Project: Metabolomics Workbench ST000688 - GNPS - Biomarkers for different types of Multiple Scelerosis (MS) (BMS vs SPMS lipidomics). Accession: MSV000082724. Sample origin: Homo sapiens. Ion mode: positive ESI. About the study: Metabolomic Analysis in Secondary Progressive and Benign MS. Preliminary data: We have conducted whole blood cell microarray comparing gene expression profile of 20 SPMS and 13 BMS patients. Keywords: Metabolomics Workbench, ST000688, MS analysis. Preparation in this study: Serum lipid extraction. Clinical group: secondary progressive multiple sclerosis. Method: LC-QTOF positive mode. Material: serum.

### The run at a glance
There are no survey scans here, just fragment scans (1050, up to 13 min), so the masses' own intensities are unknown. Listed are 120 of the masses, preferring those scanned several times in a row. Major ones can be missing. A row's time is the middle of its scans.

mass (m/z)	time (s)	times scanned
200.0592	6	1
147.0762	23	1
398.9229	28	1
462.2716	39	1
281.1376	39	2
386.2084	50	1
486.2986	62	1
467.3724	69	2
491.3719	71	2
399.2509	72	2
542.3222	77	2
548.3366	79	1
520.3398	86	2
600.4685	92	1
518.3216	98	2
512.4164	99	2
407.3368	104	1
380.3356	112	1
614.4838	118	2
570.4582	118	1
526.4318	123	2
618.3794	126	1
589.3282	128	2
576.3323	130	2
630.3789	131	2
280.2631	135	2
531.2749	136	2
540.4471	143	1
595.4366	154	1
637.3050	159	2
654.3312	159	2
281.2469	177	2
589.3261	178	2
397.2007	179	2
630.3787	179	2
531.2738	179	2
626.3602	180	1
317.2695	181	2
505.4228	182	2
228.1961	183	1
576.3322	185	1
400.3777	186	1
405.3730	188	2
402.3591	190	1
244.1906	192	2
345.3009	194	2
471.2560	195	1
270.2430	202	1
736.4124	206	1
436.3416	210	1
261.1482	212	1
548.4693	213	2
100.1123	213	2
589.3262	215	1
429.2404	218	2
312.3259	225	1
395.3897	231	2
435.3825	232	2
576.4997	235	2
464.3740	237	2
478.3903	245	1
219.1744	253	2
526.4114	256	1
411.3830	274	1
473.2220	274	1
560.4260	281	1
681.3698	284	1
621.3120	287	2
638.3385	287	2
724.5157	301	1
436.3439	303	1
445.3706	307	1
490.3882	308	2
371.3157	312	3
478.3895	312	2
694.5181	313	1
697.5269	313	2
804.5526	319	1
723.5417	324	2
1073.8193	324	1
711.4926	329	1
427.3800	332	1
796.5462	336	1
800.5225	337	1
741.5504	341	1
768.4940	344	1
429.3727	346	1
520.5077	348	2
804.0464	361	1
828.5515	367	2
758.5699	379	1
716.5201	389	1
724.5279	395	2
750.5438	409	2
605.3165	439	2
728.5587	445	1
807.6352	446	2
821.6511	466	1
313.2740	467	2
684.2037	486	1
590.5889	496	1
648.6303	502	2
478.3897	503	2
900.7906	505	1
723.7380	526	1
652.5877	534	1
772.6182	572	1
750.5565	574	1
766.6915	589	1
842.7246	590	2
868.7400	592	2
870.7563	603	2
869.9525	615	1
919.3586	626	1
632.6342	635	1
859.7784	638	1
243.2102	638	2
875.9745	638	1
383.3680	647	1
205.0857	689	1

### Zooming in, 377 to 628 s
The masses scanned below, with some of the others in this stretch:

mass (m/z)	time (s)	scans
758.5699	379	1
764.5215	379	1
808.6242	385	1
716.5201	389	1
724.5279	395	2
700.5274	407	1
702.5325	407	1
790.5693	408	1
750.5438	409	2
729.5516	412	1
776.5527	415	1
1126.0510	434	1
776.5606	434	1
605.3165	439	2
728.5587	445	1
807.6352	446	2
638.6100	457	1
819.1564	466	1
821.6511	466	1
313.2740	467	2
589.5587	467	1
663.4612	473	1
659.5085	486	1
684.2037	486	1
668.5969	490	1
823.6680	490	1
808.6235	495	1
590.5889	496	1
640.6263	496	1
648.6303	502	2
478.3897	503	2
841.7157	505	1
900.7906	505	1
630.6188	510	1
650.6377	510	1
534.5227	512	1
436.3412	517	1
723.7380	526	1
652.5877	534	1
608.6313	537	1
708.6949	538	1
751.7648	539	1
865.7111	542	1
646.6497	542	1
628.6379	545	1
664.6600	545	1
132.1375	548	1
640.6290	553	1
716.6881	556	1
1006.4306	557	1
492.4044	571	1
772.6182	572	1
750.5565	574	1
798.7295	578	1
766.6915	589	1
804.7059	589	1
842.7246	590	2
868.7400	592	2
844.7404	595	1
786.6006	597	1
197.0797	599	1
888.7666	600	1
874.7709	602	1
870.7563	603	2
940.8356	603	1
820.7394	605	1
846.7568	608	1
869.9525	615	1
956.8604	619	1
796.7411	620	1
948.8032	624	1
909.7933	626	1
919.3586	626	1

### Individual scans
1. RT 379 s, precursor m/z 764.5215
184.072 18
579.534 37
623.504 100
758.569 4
The ion is C43H75NO8P+. Confidence 0.92. Class: Glycerophospholipids. A better scan would help confirm this.
Peaks:
623.504 C41H67O4+
579.534 C37H71O4+
184.072 C5H15NO4P+

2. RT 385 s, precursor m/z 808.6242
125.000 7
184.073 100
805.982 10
Best ion formula, uncertain: C47H87NO7P+. Confidence 0.87. Class: Glycerophospholipids.
Peaks:
184.073 C5H15NO4P+
125.000 C2H6O4P+

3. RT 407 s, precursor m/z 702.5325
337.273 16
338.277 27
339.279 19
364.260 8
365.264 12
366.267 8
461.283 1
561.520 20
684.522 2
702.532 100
Best ion formula, uncertain: C39H75NO7P+. What was isolated is the M+2 isotope of that ion. Confidence 0.71.

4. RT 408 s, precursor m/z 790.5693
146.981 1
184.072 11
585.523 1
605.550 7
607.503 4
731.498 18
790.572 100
Likely the lipid PC O-38:7 (C46H80NO7P, [M+H]+). Confidence 0.82.
Peaks:
790.572 precursor
731.498 C43H72O7P+
605.550 C39H73O4+
585.523 C39H69O3+
184.072 C5H15NO4P+

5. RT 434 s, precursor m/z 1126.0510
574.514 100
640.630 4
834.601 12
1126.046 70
Best ion formula, uncertain: C70H138N2NaO6+. This ion alone may not settle the call.

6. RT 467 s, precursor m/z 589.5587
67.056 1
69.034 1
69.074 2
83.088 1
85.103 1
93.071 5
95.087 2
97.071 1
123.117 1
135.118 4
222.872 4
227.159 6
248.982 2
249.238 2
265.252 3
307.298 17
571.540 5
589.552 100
Best ion formula, uncertain: C39H73O3+. Confidence 0.76.
Structure candidates for C39H72O3 [M+H]+, most likely first:
19-(hydroxymethyl)octatriaconta-9,29-diene-18,21-dione, CCCCCCCCC=CCCCCCCCC(=O)CC(CO)C(=O)CCCCCCCC=CCCCCCCCC, p=0.13
other, p=0.87
Peaks:
589.552 precursor
571.540 C39H71O2+
307.298 C21H39O+
265.252 C18H33O+
135.118 C10H15+
123.117 C9H15+
69.034 C4H5O+

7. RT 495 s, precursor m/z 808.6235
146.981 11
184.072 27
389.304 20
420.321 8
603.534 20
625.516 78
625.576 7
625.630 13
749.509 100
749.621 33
Best ion formula, uncertain: C47H87NO7P+. A better scan would help confirm this. Confidence 0.73.
Peaks:
625.630 C44H81O+
603.534 C39H71O4+
420.321 C22H47NO4P+
389.304 C25H41O3+
184.072 C5H15NO4P+

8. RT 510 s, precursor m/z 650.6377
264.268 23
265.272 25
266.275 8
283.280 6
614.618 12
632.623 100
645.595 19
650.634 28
Best ion formula, uncertain: C42H82NO3+. What was isolated is the M+2 isotope of that ion.

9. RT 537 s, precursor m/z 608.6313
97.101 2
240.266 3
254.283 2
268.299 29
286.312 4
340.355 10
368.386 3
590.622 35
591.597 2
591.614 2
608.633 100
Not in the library, but it fragments like Cer 40:0;O2 offset by -15.9949 = -O. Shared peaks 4, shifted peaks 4. Formula C40H81NO2, [M+H]+. Reads as one oxygen fewer (a deoxy form). The link is tentative.
Peaks:
608.633 precursor
590.622 C40H80NO+
368.386 C24H50NO+
340.355 C22H46NO+
286.312 C18H40NO+
268.299 C18H38N+
254.283 C17H36N+
97.101 C7H13+

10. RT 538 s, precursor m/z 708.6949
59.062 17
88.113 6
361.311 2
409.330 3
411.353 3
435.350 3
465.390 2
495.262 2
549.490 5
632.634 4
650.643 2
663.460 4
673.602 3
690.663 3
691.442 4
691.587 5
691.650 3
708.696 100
By mass alone: 88.113 C5H14N+.

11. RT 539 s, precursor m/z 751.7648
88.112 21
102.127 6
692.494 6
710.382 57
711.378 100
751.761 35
By mass alone: 102.127 C6H16N+, 88.112 C5H14N+.

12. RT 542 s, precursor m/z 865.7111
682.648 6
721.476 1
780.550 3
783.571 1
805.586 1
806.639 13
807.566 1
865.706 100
[M+Na]+ of SM 44:1;O2, C49H99N2O6P. Confidence 0.91.
Peaks:
865.706 precursor
806.639 C46H90NNaO6P+

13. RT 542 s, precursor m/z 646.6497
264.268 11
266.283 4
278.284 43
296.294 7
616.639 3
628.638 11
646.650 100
The ion is C43H84NO2+. Confidence 0.99. Class: Sphingolipids.
Peaks:
646.650 precursor
628.638 C43H82NO+
616.639 C42H82NO+
296.294 C19H38NO+
278.284 C19H36N+
266.283 C18H36N+
264.268 C18H34N+

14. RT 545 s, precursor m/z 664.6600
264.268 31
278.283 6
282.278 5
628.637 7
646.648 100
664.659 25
Fragments are those of a ceramide. Mass fits Cer 18:1;O2/25:0, C43H85NO3, as [M+H]+.
Peaks:
664.659 precursor
646.648 C43H84NO2+
628.637 C43H82NO+
282.278 C18H36NO+
278.283 C19H36N+
264.268 C18H34N+

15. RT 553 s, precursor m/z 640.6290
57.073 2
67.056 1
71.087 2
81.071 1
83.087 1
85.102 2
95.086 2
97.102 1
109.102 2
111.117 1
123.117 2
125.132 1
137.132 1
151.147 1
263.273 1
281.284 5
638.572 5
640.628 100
By mass alone: 137.132 C10H17+, 125.132 C9H17+, 123.117 C9H15+, 111.117 C8H15+, 109.102 C8H13+, 97.102 C7H13+, 95.086 C7H11+, 85.102 C6H13+.

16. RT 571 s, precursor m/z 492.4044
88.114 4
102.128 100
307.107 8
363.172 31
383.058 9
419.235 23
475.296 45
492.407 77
Best ion formula, uncertain: C30H54NO4+. This spectrum alone may not be enough to confirm it. Confidence 0.65.

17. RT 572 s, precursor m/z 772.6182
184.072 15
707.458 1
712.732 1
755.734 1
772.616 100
C44H87NO7P+; most likely C44H86NO7P as [M+H]+. No structure assigned. Confidence 0.82. Class: Glycerophospholipids.
Peaks:
772.616 precursor
184.072 C5H15NO4P+

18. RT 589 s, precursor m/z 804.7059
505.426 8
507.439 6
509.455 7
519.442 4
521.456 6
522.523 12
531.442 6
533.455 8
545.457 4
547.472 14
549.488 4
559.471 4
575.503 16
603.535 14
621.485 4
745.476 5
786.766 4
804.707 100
The ion is C50H94NO6+. Confidence 0.98.
Peaks:
804.707 precursor
603.535 C39H71O4+
575.503 C37H67O4+
559.471 C36H63O4+
549.488 C35H65O4+
547.472 C35H63O4+
545.457 C35H61O4+
533.455 C34H61O4+
531.442 C34H59O4+
522.523 C34H68NO2+
521.456 C33H61O4+
519.442 C33H59O4+
509.455 C32H61O4+
507.439 C32H59O4+
505.426 C32H57O4+

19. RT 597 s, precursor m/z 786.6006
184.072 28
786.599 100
The ion is C44H85NO8P+. Confidence 1.00.
Peaks:
786.599 precursor
184.072 C5H15NO4P+

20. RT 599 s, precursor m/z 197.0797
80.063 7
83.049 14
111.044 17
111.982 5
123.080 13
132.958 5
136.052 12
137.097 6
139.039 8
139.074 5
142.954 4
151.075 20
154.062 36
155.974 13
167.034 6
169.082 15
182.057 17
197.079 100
C10H13O4+; most likely C10H12O4 as [M+H]+. No structure assigned. Confidence 0.95.
Structure candidates for C10H12O4 [M+H]+, most likely first:
2,6-dimethoxy-3,5-dimethylcyclohexa-2,5-diene-1,4-dione, COC1=C(C)C(=O)C(C)=C(OC)C1=O, p=0.06
4,5-dimethoxy-3,6-dimethylcyclohexa-3,5-diene-1,2-dione, COC1=C(C)C(=O)C(=O)C(C)=C1OC, p=0.04
other, p=0.90
Peaks:
197.079 precursor
182.057 C9H10O4+•
167.034 C8H7O4+
154.062 C8H10O3+•
151.075 C9H11O2+
139.074 C8H11O2+
139.039 C7H7O3+
136.052 C8H8O2+•
123.080 C8H11O+
111.044 C6H7O2+
83.049 C5H7O+

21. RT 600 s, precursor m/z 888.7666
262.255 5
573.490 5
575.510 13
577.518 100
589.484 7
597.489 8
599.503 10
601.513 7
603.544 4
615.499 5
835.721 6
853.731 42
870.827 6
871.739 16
Best ion formula, uncertain: C55H102NO7+. Confidence 0.76. Class: Glycerolipids.
Peaks:
871.739 C55H99O7+
853.731 C55H97O6+
615.499 C39H67O5+
599.503 C39H67O4+
589.484 C37H65O5+
577.518 C37H69O4+
573.490 C37H65O4+

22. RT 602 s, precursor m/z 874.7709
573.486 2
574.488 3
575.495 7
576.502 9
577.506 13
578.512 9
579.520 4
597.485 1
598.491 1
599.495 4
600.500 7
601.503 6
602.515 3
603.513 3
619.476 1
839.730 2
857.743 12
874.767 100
Precursor loses NH3 to 857.743, H2O + NH3 to 839.730.

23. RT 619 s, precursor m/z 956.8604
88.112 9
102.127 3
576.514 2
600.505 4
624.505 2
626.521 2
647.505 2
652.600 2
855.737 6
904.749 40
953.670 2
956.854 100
Best ion formula, uncertain: C61H114NO6+. A better scan would help confirm this.

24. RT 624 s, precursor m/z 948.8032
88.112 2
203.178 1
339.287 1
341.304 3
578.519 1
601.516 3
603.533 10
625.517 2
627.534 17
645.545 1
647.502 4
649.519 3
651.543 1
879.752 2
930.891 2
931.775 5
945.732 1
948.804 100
The ion is C61H106NO6+. Confidence 1.00. Class: Glycerolipids.
Peaks:
948.804 precursor
931.775 C61H103O6+
649.519 C43H69O4+
647.502 C43H67O4+
645.545 C41H73O5+
627.534 C41H71O4+
625.517 C41H69O4+
603.533 C39H71O4+
601.516 C39H69O4+
341.304 C21H41O3+
339.287 C21H39O3+
203.178 C15H23+

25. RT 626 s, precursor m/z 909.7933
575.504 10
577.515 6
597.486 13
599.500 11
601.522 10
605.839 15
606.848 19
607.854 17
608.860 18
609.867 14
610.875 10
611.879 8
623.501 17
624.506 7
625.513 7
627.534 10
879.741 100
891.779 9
C59H105O6+; most likely C59H104O6 as [M+H]+. No structure assigned. Confidence 0.76. Class: Glycerolipids.
Peaks:
891.779 C59H103O5+
879.741 C57H99O6+
627.534 C41H71O4+
625.513 C41H69O4+
623.501 C41H67O4+
601.522 C39H69O4+
599.500 C39H67O4+
597.486 C39H65O4+
577.515 C37H69O4+
575.504 C37H67O4+

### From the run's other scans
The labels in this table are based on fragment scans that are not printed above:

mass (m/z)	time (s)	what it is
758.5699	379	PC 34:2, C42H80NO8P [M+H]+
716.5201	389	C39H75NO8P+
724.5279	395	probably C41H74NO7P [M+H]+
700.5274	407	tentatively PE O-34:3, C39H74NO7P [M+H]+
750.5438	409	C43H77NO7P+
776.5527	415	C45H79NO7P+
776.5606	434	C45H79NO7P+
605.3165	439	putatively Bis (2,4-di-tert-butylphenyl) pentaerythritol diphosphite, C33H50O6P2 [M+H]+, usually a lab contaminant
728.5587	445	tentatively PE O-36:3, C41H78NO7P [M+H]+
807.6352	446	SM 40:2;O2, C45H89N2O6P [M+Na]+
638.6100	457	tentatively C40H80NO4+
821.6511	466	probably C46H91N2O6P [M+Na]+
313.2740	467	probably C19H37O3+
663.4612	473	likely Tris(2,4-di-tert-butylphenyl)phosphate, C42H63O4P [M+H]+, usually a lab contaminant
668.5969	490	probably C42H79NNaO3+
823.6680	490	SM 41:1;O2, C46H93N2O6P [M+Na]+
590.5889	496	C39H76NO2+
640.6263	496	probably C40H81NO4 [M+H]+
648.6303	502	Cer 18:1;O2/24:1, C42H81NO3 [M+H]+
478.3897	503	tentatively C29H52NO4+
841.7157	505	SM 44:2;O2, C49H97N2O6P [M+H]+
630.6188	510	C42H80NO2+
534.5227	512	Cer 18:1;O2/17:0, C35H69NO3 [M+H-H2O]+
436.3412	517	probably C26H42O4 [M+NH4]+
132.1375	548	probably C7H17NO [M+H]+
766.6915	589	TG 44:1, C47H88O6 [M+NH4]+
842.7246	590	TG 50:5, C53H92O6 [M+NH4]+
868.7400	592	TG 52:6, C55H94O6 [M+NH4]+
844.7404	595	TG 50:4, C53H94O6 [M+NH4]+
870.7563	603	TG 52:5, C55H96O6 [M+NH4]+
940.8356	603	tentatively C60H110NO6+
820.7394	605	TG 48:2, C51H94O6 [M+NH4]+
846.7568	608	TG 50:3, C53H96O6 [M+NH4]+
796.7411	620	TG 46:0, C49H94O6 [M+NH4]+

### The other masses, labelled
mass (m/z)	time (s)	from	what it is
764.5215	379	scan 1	probably C43H75NO8P+
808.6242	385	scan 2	tentatively C47H87NO7P+
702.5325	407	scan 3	perhaps an isotope peak of C39H75NO7P+
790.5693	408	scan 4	likely PC O-38:7, C46H80NO7P [M+H]+
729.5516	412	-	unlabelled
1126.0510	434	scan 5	tentatively C70H138N2NaO6+
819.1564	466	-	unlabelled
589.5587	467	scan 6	tentatively C39H73O3+
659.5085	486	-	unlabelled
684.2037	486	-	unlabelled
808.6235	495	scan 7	tentatively C47H87NO7P+
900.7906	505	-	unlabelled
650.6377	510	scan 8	perhaps an isotope peak of C42H82NO3+
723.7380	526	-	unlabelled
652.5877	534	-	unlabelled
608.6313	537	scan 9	probably C40H81NO2 [M+H]+
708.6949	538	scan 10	unlabelled
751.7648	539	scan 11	unlabelled
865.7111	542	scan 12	SM 44:1;O2, C49H99N2O6P [M+Na]+
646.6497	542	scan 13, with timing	probably [M+H-H2O]+ of the molecule that gives 664.6600 (Cer 18:1;O2/25:0)
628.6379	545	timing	probably [M+H-2H2O]+ of the molecule that gives 664.6600 (Cer 18:1;O2/25:0)
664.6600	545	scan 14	Cer 18:1;O2/25:0, C43H85NO3 [M+H]+
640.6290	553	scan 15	unlabelled
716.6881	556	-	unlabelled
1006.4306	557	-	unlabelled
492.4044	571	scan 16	tentatively C30H54NO4+
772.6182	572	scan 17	probably C44H86NO7P [M+H]+
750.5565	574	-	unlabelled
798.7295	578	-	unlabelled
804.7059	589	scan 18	C50H94NO6+
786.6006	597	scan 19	C44H85NO8P+
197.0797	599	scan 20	probably C10H12O4 [M+H]+
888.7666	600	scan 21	tentatively C55H102NO7+
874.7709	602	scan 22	unlabelled
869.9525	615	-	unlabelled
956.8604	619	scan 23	tentatively C61H114NO6+
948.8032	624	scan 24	C61H106NO6+
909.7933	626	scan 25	probably C59H104O6 [M+H]+
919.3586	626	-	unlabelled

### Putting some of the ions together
- At 545 s, 3 masses probably come from one molecule, Cer 18:1;O2/25:0 (C43H85NO3): 664.6600 [M+H]+, 646.6497 [M+H-H2O]+ and 628.6379 [M+H-2H2O]+.